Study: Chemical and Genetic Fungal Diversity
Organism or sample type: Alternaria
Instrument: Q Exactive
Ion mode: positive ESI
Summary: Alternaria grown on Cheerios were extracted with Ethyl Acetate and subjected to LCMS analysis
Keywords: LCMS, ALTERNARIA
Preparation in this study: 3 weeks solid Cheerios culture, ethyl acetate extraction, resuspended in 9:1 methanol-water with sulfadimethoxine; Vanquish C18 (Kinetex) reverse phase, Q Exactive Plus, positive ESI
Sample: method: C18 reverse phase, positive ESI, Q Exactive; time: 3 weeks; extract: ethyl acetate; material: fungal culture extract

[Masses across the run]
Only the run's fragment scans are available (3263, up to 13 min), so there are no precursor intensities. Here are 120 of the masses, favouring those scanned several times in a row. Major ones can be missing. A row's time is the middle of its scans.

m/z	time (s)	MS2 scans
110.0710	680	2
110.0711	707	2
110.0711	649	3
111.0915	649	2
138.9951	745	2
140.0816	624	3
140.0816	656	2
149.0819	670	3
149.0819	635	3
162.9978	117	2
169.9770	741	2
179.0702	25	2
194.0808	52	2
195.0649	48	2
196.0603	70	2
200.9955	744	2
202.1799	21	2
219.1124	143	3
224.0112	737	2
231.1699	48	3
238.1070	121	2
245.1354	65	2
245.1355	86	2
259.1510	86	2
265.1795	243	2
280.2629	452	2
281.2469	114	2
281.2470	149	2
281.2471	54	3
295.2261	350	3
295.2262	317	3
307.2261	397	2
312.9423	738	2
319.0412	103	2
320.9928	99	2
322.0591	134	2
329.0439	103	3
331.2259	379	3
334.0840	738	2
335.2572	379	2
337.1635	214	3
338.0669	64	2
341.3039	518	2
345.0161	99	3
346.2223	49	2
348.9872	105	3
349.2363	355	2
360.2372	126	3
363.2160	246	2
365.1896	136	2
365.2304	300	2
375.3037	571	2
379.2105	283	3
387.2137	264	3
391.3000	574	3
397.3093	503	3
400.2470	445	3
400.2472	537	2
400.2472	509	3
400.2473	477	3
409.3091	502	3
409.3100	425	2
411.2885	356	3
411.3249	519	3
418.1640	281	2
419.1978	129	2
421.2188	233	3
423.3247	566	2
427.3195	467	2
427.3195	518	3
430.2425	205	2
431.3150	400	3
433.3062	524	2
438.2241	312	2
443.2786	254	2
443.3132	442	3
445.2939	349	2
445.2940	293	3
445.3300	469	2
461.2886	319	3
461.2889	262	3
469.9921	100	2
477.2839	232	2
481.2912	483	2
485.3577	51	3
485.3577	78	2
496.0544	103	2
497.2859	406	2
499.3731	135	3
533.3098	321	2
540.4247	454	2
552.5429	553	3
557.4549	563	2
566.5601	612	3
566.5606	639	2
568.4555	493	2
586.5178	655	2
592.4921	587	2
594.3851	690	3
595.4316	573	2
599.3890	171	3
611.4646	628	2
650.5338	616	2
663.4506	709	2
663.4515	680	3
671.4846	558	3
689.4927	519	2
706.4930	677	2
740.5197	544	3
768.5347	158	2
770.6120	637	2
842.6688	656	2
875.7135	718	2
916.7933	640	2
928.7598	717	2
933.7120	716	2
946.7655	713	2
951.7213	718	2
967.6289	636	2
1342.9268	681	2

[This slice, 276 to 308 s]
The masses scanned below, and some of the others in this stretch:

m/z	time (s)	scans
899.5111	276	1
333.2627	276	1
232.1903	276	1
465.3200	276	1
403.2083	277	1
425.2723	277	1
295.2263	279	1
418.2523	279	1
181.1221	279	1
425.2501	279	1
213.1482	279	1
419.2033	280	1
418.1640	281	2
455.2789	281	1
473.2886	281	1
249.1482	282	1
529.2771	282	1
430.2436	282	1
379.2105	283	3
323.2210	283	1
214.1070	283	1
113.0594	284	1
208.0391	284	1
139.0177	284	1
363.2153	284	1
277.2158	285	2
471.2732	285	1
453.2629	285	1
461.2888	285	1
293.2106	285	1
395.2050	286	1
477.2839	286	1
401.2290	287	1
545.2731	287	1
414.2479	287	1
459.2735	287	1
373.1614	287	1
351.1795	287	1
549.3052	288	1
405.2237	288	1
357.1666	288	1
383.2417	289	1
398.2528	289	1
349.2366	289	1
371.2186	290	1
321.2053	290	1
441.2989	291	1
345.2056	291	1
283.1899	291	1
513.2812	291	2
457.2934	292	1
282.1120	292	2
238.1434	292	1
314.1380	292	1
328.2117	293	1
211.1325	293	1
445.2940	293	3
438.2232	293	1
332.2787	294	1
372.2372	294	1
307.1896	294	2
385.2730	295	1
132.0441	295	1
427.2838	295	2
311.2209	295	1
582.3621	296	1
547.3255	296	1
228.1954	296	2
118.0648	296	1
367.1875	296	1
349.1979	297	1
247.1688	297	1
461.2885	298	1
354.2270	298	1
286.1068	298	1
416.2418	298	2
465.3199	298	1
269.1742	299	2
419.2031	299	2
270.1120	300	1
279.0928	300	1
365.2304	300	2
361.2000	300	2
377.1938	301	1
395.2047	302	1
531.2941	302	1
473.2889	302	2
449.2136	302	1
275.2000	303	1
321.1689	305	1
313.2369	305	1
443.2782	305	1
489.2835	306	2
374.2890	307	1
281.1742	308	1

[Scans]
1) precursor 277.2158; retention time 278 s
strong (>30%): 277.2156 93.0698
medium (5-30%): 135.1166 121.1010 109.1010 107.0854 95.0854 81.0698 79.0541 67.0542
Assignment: Ion formula C18H29O2+; adduct and structure open.
Peak assignments:
277.2156 precursor
135.1166 C10H15+
109.1010 C8H13+
107.0854 C8H11+
95.0854 C7H11+
93.0698 C7H9+
81.0698 C6H9+
79.0541 C6H7+
67.0542 C5H7+

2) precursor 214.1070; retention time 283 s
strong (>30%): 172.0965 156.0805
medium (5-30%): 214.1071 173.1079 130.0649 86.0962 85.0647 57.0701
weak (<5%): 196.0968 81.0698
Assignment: Ion C10H16NO4+, likely [M+H]+ of C10H15NO4; structure open.
Peak assignments:
214.1071 precursor
196.0968 C10H14NO3+
172.0965 C8H14NO3+
130.0649 C9H8N+
86.0962 C5H12N+
85.0647 C5H9O+
81.0698 C6H9+
57.0701 C4H9+

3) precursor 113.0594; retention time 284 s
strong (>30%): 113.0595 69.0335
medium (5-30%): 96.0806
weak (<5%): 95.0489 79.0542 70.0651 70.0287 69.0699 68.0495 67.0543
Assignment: [M+H-H2O]+ of C6H10O3; best candidate, uncertain: (Hydroxyethyl)methacrylate, C=C(C)C(=O)OCCO.
Peak assignments:
113.0595 precursor
69.0699 C5H9+
69.0335 C4H5O+
67.0543 C5H7+
Structure candidates for C6H10O3 [M+H-H2O]+, most likely first:
(Hydroxyethyl)methacrylate, C=C(C)C(=O)OCCO 0.67
not listed 0.33

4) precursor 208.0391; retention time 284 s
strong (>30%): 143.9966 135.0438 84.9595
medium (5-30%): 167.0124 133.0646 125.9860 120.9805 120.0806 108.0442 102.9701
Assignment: Unassigned.

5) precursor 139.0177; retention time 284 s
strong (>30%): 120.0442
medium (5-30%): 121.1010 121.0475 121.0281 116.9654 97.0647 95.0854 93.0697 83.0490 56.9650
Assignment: Probably not a sample metabolite as such: calcium adduct ion, CaC4H7N2O+. A better scan would help confirm this.

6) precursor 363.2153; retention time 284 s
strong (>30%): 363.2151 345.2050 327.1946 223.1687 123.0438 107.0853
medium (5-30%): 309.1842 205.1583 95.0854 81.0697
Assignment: Ion C21H31O5+, likely [M+H]+ of C21H30O5; structure open.
Peak assignments:
363.2151 precursor
345.2050 C21H29O4+
327.1946 C21H27O3+
309.1842 C21H25O2+
223.1687 C14H23O2+
205.1583 C14H21O+
123.0438 C7H7O2+
107.0853 C8H11+
95.0854 C7H11+
81.0697 C6H9+
Structure candidates for C21H30O5 [M+H]+, most likely first:
Tricycloalternarene K, CC(CCCC(C)C1=CCC2(C)OC3=C(CC12)C(=O)CCC3O)C(=O)O 0.08
CC(CCCC(C)C1=CCC2(C)OC3=C(CC12)C(=O)C(O)CC3)C(=O)O 0.04
CC(C=O)=CCCC(C)C1=CCC(C)(O)C1CC1=C(O)CCC(O)C1=O 0.03
not listed 0.85

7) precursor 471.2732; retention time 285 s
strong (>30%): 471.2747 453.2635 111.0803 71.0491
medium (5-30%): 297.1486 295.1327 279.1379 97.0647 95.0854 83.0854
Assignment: Ion formula C28H39O6+; adduct and structure open.
Peak assignments:
471.2747 precursor
453.2635 C28H37O5+
297.1486 C19H21O3+
295.1327 C19H19O3+
279.1379 C19H19O2+
111.0803 C7H11O+
97.0647 C6H9O+
95.0854 C7H11+
83.0854 C6H11+
71.0491 C4H7O+

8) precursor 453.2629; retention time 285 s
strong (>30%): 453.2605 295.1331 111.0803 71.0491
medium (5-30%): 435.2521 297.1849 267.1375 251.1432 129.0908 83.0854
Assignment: Ion formula C28H37O5+; adduct and structure open.
Peak assignments:
453.2605 precursor
435.2521 C28H35O4+
297.1849 C20H25O2+
295.1331 C19H19O3+
267.1375 C18H19O2+
251.1432 C18H19O+
129.0908 C7H13O2+
111.0803 C7H11O+
83.0854 C6H11+
71.0491 C4H7O+

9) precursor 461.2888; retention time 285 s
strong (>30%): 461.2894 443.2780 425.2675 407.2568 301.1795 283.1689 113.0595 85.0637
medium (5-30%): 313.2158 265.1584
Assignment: Ion C27H41O6+, likely [M+H]+ of C27H40O6; structure open.
Peak assignments:
461.2894 precursor
443.2780 C27H39O5+
425.2675 C27H37O4+
407.2568 C27H35O3+
313.2158 C21H29O2+
301.1795 C19H25O3+
283.1689 C19H23O2+
113.0595 C6H9O2+
85.0637 C5H9O+

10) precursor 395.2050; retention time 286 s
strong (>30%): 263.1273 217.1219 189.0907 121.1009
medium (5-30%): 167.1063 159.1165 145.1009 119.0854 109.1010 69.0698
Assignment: Ion C21H31O7+, likely [M+H]+ of C21H30O7; structure open. A better scan would help confirm this.
Peak assignments:
263.1273 C15H19O4+
217.1219 C14H17O2+
189.0907 C12H13O2+
167.1063 C10H15O2+
159.1165 C12H15+
145.1009 C11H13+
119.0854 C9H11+
109.1010 C8H13+
69.0698 C5H9+
Structure candidates for C21H30O7 [M+H]+, most likely first:
Emerone C, Cc1oc(=O)c2c(c1C)OC1(C)C(C2)C(C)C(C)(O)OC1C(O)C(=O)C(C)C 0.31
not listed 0.69

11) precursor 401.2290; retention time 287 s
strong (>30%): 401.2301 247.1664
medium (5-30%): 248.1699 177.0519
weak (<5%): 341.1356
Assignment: Ion C22H34NaO5+, likely [M+Na]+ of C22H34O5; structure open. Likely class: Prenol lipids.
Peak assignments:
401.2301 precursor
247.1664 C14H24NaO2+
177.0519 C8H10NaO3+
Structure candidates for C22H34O5 [M+Na]+, most likely first:
Tricycloalternarene 7b, COC1CCC2=C(CC3C(C(C)CCC(O)C(C)(C)O)=CCC3(C)O2)C1=O 0.09
Tricycloalternarene 7a, COC1CCC(=O)C2=C1OC1(C)CC=C(C(C)CCC(O)C(C)(C)O)C1C2 0.07
not listed 0.84

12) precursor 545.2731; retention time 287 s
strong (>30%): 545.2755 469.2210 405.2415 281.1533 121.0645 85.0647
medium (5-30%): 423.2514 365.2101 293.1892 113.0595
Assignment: Ion formula C30H41O9+; adduct and structure open.
Peak assignments:
545.2755 precursor
469.2210 C27H33O7+
423.2514 C27H35O4+
405.2415 C27H33O3+
365.2101 C24H29O3+
293.1892 C21H25O+
281.1533 C19H21O2+
121.0645 C8H9O+
113.0595 C6H9O2+
85.0647 C5H9O+

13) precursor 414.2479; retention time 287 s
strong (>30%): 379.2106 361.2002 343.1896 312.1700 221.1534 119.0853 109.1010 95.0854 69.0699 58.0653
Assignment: Ion formula C21H36NO7+; adduct and structure open.
Peak assignments:
379.2106 C21H31O6+
361.2002 C21H29O5+
343.1896 C21H27O4+
221.1534 C14H21O2+
119.0853 C9H11+
109.1010 C8H13+
95.0854 C7H11+
69.0699 C5H9+

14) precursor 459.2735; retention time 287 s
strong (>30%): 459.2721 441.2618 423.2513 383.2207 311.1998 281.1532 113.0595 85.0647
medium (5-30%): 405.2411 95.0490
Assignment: Ion formula C27H39O6+; adduct and structure open.
Peak assignments:
459.2721 precursor
441.2618 C27H37O5+
423.2513 C27H35O4+
405.2411 C27H33O3+
383.2207 C24H31O4+
311.1998 C21H27O2+
281.1532 C19H21O2+
113.0595 C6H9O2+
95.0490 C6H7O+
85.0647 C5H9O+

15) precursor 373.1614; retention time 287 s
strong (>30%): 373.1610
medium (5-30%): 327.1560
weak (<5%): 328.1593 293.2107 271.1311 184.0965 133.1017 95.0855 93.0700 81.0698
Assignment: Ion C19H26NaO6+, likely [M+Na]+ of C19H26O6; structure open.
Peak assignments:
373.1610 precursor
327.1560 C18H24NaO4+

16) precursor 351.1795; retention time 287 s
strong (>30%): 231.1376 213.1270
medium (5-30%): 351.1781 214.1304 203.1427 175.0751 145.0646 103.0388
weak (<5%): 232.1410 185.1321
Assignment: Elutes with scan 15, and the two masses fit one molecule, C19H26O6, as [M+Na]+ there and [M+H]+ here. The ion is then C19H27O6+.
Peak assignments:
351.1781 precursor
231.1376 C15H19O2+
213.1270 C15H17O+
203.1427 C14H19O+
175.0751 C11H11O2+
145.0646 C10H9O+
103.0388 C4H7O3+

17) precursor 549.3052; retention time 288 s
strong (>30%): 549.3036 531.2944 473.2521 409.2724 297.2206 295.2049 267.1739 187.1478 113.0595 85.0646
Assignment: Ion formula C30H45O9+; adduct and structure open. Likely class: Steroids and steroid derivatives.
Peak assignments:
549.3036 precursor
531.2944 C30H43O8+
473.2521 C27H37O7+
409.2724 C27H37O3+
297.2206 C21H29O+
295.2049 C21H27O+
267.1739 C19H23O+
187.1478 C14H19+
113.0595 C6H9O2+
85.0646 C5H9O+

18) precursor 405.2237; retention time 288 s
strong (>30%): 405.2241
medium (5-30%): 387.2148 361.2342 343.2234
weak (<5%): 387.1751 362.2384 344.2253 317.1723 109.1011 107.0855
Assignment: Ion C21H34NaO6+, likely [M+Na]+ of C21H34O6; structure open.
Peak assignments:
405.2241 precursor
387.2148 C21H32NaO5+
361.2342 C20H34NaO4+
343.2234 C20H32NaO3+
317.1723 C17H26NaO4+
109.1011 C8H13+
107.0855 C8H11+
Structure candidates for C21H34O6 [M+Na]+, most likely first:
Sarcostin, CC(O)C1(O)CCC2(O)C3(O)CC=C4CC(O)CCC4(C)C3CC(O)C12C 0.05
CCC1CC(C)C(=O)C=CC=CC(C)C(C)OC(=O)CC(O)C(OC)C1O 0.04
Stemphyloxin I, CCC(CO)C1C(C)(O)C(=O)C2CC(C)(O)CC(C)C2C1(C)C(=O)C=CO 0.04
not listed 0.87

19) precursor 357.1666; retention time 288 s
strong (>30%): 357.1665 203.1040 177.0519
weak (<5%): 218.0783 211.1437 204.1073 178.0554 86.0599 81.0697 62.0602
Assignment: Ion C19H26NaO5+, likely [M+Na]+ of C19H26O5; structure open.
Peak assignments:
357.1665 precursor
203.1040 C11H16NaO2+
177.0519 C8H10NaO3+

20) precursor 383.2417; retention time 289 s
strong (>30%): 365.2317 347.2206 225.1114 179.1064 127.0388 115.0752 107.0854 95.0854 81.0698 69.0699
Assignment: Appears at about the same time as scan 18, and together they fit one molecule, C21H34O6, as [M+Na]+ there and [M+H]+ here. The ion is then C21H35O6+.
Peak assignments:
365.2317 C21H33O5+
347.2206 C21H31O4+
225.1114 C12H17O4+
179.1064 C11H15O2+
127.0388 C6H7O3+
115.0752 C6H11O2+
107.0854 C8H11+
95.0854 C7H11+
81.0698 C6H9+
69.0699 C5H9+

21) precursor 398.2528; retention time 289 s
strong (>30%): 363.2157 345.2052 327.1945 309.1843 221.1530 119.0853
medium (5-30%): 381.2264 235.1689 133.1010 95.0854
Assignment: Ion C21H36NO6+, likely [M+NH4]+ of C21H32O6; structure open.
Peak assignments:
381.2264 C21H33O6+
363.2157 C21H31O5+
345.2052 C21H29O4+
327.1945 C21H27O3+
309.1843 C21H25O2+
235.1689 C15H23O2+
221.1530 C14H21O2+
133.1010 C10H13+
119.0853 C9H11+
95.0854 C7H11+

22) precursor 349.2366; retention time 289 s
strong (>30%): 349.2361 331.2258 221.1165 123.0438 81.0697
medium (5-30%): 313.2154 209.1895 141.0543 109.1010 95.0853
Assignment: Ion formula C21H33O4+; adduct and structure open. Likely class: Prenol lipids.
Peak assignments:
349.2361 precursor
331.2258 C21H31O3+
313.2154 C21H29O2+
221.1165 C13H17O3+
209.1895 C14H25O+
141.0543 C7H9O3+
123.0438 C7H7O2+
109.1010 C8H13+
95.0853 C7H11+
81.0697 C6H9+

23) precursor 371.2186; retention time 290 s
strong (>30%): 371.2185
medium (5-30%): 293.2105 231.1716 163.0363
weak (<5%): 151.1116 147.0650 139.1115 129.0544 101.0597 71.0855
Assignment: Ion C21H32NaO4+, likely [M+Na]+ of C21H32O4; structure open.
Peak assignments:
371.2185 precursor
293.2105 C18H29O3+
231.1716 C14H24NaO+
163.0363 C7H8NaO3+
151.1116 C10H15O+
147.0650 C6H11O4+
139.1115 C9H15O+
129.0544 C6H9O3+
101.0597 C5H9O2+
71.0855 C5H11+

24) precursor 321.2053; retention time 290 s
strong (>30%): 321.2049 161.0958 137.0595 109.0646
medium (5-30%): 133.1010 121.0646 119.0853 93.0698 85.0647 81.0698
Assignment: Ion formula C19H29O4+; adduct and structure open.
Peak assignments:
321.2049 precursor
161.0958 C11H13O+
137.0595 C8H9O2+
133.1010 C10H13+
121.0646 C8H9O+
119.0853 C9H11+
109.0646 C7H9O+
93.0698 C7H9+
85.0647 C5H9O+
81.0698 C6H9+

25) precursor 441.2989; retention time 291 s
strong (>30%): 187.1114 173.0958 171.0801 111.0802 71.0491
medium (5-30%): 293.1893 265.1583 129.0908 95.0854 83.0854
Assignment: Ion formula C28H41O4+; adduct and structure open.
Peak assignments:
293.1893 C21H25O+
265.1583 C19H21O+
187.1114 C13H15O+
173.0958 C12H13O+
171.0801 C12H11O+
129.0908 C7H13O2+
111.0802 C7H11O+
95.0854 C7H11+
83.0854 C6H11+
71.0491 C4H7O+

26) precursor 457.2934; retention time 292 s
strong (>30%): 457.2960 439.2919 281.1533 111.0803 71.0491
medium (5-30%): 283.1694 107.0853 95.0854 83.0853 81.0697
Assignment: Ion formula C28H41O5+; adduct and structure open.
Peak assignments:
457.2960 precursor
283.1694 C19H23O2+
281.1533 C19H21O2+
111.0803 C7H11O+
107.0853 C8H11+
95.0854 C7H11+
83.0853 C6H11+
81.0697 C6H9+
71.0491 C4H7O+

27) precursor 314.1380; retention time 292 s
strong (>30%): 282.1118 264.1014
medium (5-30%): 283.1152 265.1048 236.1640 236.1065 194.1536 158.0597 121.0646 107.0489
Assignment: Ion C18H20NO4+, likely [M+H]+ of C18H19NO4; structure open.
Peak assignments:
282.1118 C17H16NO3+
264.1014 C17H14NO2+
236.1065 C16H14NO+
158.0597 C10H8NO+
121.0646 C8H9O+
107.0489 C7H7O+

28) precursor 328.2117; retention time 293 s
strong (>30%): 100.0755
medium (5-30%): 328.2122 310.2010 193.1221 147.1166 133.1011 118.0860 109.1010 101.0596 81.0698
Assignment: Ion formula C17H30NO5+; adduct and structure open.
Peak assignments:
328.2122 precursor
310.2010 C17H28NO4+
193.1221 C12H17O2+
147.1166 C11H15+
133.1011 C10H13+
118.0860 C5H12NO2+
109.1010 C8H13+
101.0596 C5H9O2+
100.0755 C5H10NO+
81.0698 C6H9+

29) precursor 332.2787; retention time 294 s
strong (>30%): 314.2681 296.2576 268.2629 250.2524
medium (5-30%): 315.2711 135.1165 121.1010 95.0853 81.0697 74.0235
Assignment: Ion C18H38NO4+, likely [M+H]+ of C18H37NO4; structure open. Likely class: Fatty Acyls.
Peak assignments:
314.2681 C18H36NO3+
296.2576 C18H34NO2+
268.2629 C17H34NO+
250.2524 C17H32N+
135.1165 C10H15+
95.0853 C7H11+
81.0697 C6H9+
74.0235 C2H4NO2+
Structure candidates for C18H37NO4 [M+H]+, most likely first:
Simplifungin, CCCCCCC(O)CCCCCCCCC(O)C(N)C(=O)O 0.10
CCCCCCCCCCCCCC(O)CC(O)C(N)C(=O)O (in silico) 0.03
not listed 0.87

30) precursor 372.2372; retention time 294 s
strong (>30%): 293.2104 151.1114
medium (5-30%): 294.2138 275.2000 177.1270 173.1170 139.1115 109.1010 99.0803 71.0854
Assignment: Ion formula C19H34NO6+; adduct and structure open. Another ion of the same compound would help confirm this.
Peak assignments:
293.2104 C18H29O3+
275.2000 C18H27O2+
177.1270 C12H17O+
173.1170 C9H17O3+
151.1114 C10H15O+
139.1115 C9H15O+
109.1010 C8H13+
99.0803 C6H11O+
71.0854 C5H11+

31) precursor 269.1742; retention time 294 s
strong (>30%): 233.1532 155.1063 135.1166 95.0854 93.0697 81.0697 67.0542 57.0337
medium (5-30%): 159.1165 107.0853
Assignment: Ion formula C15H25O4+; adduct and structure open.
Peak assignments:
233.1532 C15H21O2+
159.1165 C12H15+
155.1063 C9H15O2+
135.1166 C10H15+
107.0853 C8H11+
95.0854 C7H11+
93.0697 C7H9+
81.0697 C6H9+
67.0542 C5H7+
57.0337 C3H5O+

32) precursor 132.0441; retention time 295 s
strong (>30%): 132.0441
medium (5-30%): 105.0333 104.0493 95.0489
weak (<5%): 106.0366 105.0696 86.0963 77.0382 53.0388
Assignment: [M+H]+ of C8H5NO; best candidate, uncertain: Benzoyl cyanide, N#CC(=O)c1ccccc1.
Peak assignments:
132.0441 precursor
105.0333 C7H5O+
104.0493 C7H6N+
77.0382 C6H5+
Structure candidates for C8H5NO [M+H]+, most likely first:
Benzoyl cyanide, N#CC(=O)c1ccccc1 0.62
N=c1c(=O)c2ccccc12 (in silico) 0.04
not listed 0.34

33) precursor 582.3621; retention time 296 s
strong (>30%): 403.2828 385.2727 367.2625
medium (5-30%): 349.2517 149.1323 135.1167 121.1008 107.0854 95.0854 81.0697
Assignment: Ion C31H52NO9+, likely [M+NH4]+ of C31H48O9; structure open.
Peak assignments:
403.2828 C25H39O4+
385.2727 C25H37O3+
149.1323 C11H17+
135.1167 C10H15+
107.0854 C8H11+
95.0854 C7H11+
81.0697 C6H9+

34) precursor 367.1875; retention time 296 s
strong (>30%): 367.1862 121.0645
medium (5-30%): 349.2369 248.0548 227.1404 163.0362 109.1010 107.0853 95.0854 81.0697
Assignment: Ion C21H28NaO4+, likely [M+Na]+ of C21H28O4; structure open. A better scan would help confirm this.
Peak assignments:
367.1862 precursor
227.1404 C14H20NaO+
163.0362 C7H8NaO3+
121.0645 C8H9O+
109.1010 C8H13+
107.0853 C8H11+
95.0854 C7H11+
81.0697 C6H9+
Structure candidates for C21H28O4 [M+Na]+, most likely first:
CC1CC(=O)C2=C(O1)OC1(C)CCC3C(C)(C)C=CC(=O)C3(C)C1C2 0.05
CC1CC2=C(CC3C(C)(CCC4C(C)(C)C=CC(=O)C43C)O2)C(=O)O1 0.03
CC(C=O)=CCCC(C)C1=CCC2(C)OC3=C(CC12)C(=O)CCC3O 0.03
not listed 0.89

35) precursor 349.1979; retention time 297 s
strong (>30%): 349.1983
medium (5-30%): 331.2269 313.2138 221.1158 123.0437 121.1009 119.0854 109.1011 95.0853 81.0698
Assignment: Best ion formula, uncertain: C18H30NaO5+. A better scan would help confirm this.
Peak assignments:
349.1983 precursor
221.1158 C13H17O3+
123.0437 C7H7O2+
119.0854 C9H11+
109.1011 C8H13+
95.0853 C7H11+
81.0698 C6H9+

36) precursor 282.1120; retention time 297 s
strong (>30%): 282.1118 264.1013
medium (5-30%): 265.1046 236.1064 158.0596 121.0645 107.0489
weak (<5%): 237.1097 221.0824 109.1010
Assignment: Ion C17H16NO3+, likely [M+H]+ of C17H15NO3; structure open.
Peak assignments:
282.1118 precursor
264.1013 C17H14NO2+
236.1064 C16H14NO+
158.0596 C10H8NO+
121.0645 C8H9O+
107.0489 C7H7O+

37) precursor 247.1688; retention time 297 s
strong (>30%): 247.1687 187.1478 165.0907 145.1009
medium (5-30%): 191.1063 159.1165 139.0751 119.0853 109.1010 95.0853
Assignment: Ion formula C16H23O2+; adduct and structure open.
Peak assignments:
247.1687 precursor
191.1063 C12H15O2+
187.1478 C14H19+
165.0907 C10H13O2+
159.1165 C12H15+
145.1009 C11H13+
139.0751 C8H11O2+
119.0853 C9H11+
109.1010 C8H13+
95.0853 C7H11+

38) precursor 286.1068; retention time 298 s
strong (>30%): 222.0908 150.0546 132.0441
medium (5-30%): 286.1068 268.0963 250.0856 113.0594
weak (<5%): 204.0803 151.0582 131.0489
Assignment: Ion C16H16NO4+, likely [M+H]+ of C16H15NO4; structure open. Likely class: Benzene and substituted derivatives.
Peak assignments:
286.1068 precursor
268.0963 C16H14NO3+
250.0856 C16H12NO2+
222.0908 C15H12NO+
150.0546 C8H8NO2+
132.0441 C8H6NO+
113.0594 C6H9O2+
Structure candidates for C16H15NO4 [M+H]+, most likely first:
O=C(O)c1ccccc1NCC(C(=O)O)c1ccccc1 (in silico) 0.19
not listed 0.81

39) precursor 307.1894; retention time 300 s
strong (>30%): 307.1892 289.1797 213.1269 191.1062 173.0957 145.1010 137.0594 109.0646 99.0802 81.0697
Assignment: Ion formula C18H27O4+; adduct and structure open.
Peak assignments:
307.1892 precursor
289.1797 C18H25O3+
213.1269 C15H17O+
191.1062 C12H15O2+
173.0957 C12H13O+
145.1010 C11H13+
137.0594 C8H9O2+
109.0646 C7H9O+
99.0802 C6H11O+
81.0697 C6H9+

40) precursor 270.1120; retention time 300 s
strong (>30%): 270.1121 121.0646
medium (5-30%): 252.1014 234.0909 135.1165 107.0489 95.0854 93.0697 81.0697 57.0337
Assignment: Ion C16H16NO3+, likely [M+H]+ of C16H15NO3; structure open.
Peak assignments:
270.1121 precursor
252.1014 C16H14NO2+
234.0909 C16H12NO+
121.0646 C8H9O+
107.0489 C7H7O+
95.0854 C7H11+
93.0697 C7H9+
81.0697 C6H9+
57.0337 C3H5O+
Structure candidates for C16H15NO3 [M+H]+, most likely first:
3-hydroxy-3-[(4-methoxyphenyl)methyl]-1H-indol-2-one, COc1ccc(CC2(O)C(=O)Nc3ccccc32)cc1 0.16
not listed 0.84

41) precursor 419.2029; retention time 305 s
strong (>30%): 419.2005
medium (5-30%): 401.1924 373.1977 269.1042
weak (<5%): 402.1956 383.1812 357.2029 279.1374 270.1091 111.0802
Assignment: Losses from the precursor: H2O to 401.1924, CH2O2 to 373.1977. Formula candidates: C21H32NaO7+, score 0.67. If right, neutral C21H32O7, [M+Na]+. Assuming C21H32NaO7+: peaks explained: 401.1924 C21H30NaO6+, 373.1977 C20H30NaO5+, 357.2029 C20H30NaO4+, 279.1374 C19H19O2+, 111.0802 C7H11O+.

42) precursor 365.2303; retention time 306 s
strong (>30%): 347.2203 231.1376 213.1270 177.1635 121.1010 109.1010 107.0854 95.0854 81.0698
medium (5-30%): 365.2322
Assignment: Best ion formula, uncertain: C21H33O5+. A better scan would help confirm this.
Peak assignments:
365.2322 precursor
347.2203 C21H31O4+
231.1376 C15H19O2+
177.1635 C13H21+
109.1010 C8H13+
107.0854 C8H11+
95.0854 C7H11+
81.0698 C6H9+

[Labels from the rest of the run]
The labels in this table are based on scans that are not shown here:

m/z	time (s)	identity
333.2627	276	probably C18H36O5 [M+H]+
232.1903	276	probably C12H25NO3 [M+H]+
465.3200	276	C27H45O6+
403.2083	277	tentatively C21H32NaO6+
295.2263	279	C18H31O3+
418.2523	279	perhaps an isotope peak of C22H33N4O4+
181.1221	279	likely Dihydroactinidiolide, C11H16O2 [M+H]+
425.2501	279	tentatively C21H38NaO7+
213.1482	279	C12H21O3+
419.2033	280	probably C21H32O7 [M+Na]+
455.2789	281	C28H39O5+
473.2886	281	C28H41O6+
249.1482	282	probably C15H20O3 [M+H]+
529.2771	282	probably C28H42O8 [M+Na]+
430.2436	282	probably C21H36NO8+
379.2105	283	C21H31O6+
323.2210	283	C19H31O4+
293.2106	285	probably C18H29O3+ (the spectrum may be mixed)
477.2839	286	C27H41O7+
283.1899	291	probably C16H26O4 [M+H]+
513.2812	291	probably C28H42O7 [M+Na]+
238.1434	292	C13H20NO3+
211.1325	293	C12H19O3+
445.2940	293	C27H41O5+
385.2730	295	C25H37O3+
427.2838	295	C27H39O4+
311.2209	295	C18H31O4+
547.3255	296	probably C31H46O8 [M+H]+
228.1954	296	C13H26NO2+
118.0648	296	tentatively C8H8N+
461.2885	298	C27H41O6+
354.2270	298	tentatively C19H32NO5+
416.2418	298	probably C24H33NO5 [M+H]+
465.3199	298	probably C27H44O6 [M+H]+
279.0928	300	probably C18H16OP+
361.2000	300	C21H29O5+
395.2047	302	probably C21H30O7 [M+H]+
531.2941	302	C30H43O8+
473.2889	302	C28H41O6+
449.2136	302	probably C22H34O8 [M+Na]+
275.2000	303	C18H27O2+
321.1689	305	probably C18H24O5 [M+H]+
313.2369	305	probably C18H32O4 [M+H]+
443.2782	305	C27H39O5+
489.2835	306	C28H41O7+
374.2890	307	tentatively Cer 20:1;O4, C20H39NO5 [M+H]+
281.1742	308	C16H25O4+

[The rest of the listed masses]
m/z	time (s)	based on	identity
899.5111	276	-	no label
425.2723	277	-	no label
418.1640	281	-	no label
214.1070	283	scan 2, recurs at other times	probably C10H15NO4 [M+H]+ (perhaps background, or a peak's tail)
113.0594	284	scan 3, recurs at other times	tentatively (Hydroxyethyl)methacrylate, C6H10O3 [M+H-H2O]+, usually a lab contaminant (perhaps background, or a peak's tail)
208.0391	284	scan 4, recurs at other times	no label (perhaps background, or a peak's tail)
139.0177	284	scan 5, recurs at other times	probably a calcium adduct ion (perhaps background, or a peak's tail)
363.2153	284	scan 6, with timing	probably [M+H-H2O]+ of the molecule that gives 398.2528 (C21H32O6)
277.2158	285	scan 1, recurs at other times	C18H29O2+ (perhaps background, or a peak's tail)
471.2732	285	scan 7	C28H39O6+
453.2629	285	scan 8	C28H37O5+
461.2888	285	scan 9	probably C27H40O6 [M+H]+
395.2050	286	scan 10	probably C21H30O7 [M+H]+
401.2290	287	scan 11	probably C22H34O5 [M+Na]+
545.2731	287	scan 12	C30H41O9+
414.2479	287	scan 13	C21H36NO7+
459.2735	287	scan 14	C27H39O6+
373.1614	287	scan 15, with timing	probably [M+Na]+ of the molecule that gives 351.1795 (C19H26O6)
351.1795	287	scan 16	probably C19H26O6 [M+H]+
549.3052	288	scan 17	C30H45O9+
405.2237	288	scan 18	probably C21H34O6 [M+Na]+
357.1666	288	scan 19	probably C19H26O5 [M+Na]+
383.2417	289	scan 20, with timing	probably [M+H]+ of the molecule that gives 405.2237 (C21H34O6)
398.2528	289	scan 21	probably C21H32O6 [M+NH4]+
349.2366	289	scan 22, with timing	probably [M+H]+ of the molecule that gives 371.2186 (C21H32O4)
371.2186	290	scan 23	probably C21H32O4 [M+Na]+
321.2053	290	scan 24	C19H29O4+
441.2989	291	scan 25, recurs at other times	C28H41O4+ (perhaps background, or a peak's tail)
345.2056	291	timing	probably [M+H-2H2O]+ of the molecule that gives 398.2528 (C21H32O6)
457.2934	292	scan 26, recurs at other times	C28H41O5+ (perhaps background, or a peak's tail)
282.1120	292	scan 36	probably C17H15NO3 [M+H]+
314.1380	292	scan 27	probably C18H19NO4 [M+H]+
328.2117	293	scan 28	C17H30NO5+
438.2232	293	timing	probably [M+Na]+ of the molecule that gives 416.2418 (C24H33NO5)
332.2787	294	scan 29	probably C18H37NO4 [M+H]+
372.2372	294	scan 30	probably C19H34NO6+
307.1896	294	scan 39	C18H27O4+
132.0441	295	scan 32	tentatively Benzoyl cyanide, C8H5NO [M+H]+
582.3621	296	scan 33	probably C31H48O9 [M+NH4]+
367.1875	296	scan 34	probably C21H28O4 [M+Na]+
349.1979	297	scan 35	tentatively C18H30NaO5+
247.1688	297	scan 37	C16H23O2+
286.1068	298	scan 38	probably C16H15NO4 [M+H]+
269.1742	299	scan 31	C15H25O4+
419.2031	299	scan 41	no label
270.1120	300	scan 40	probably C16H15NO3 [M+H]+
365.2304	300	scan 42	tentatively C21H33O5+
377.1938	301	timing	probably [M+H-H2O]+ of the molecule that gives 395.2047 (C21H30O7)

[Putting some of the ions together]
- At 287 s, 2 masses probably come from one molecule, C19H26O6: 351.1795 [M+H]+ and 373.1614 [M+Na]+.
- At 288 s, 2 masses probably come from one molecule, C21H34O6: 405.2237 [M+Na]+ and 383.2417 [M+H]+.
- At 289 s, 3 masses probably come from one molecule, C21H32O6: 398.2528 [M+NH4]+, 363.2153 [M+H-H2O]+ and 345.2056 [M+H-2H2O]+.
- At 290 s, 2 masses probably come from one molecule, C21H32O4: 371.2186 [M+Na]+ and 349.2366 [M+H]+.
- At 298 s, 2 masses probably come from one molecule, C24H33NO5: 416.2418 [M+H]+ and 438.2232 [M+Na]+.
- At 302 s, 2 masses probably come from one molecule, C21H30O7: 395.2047 [M+H]+ and 377.1938 [M+H-H2O]+.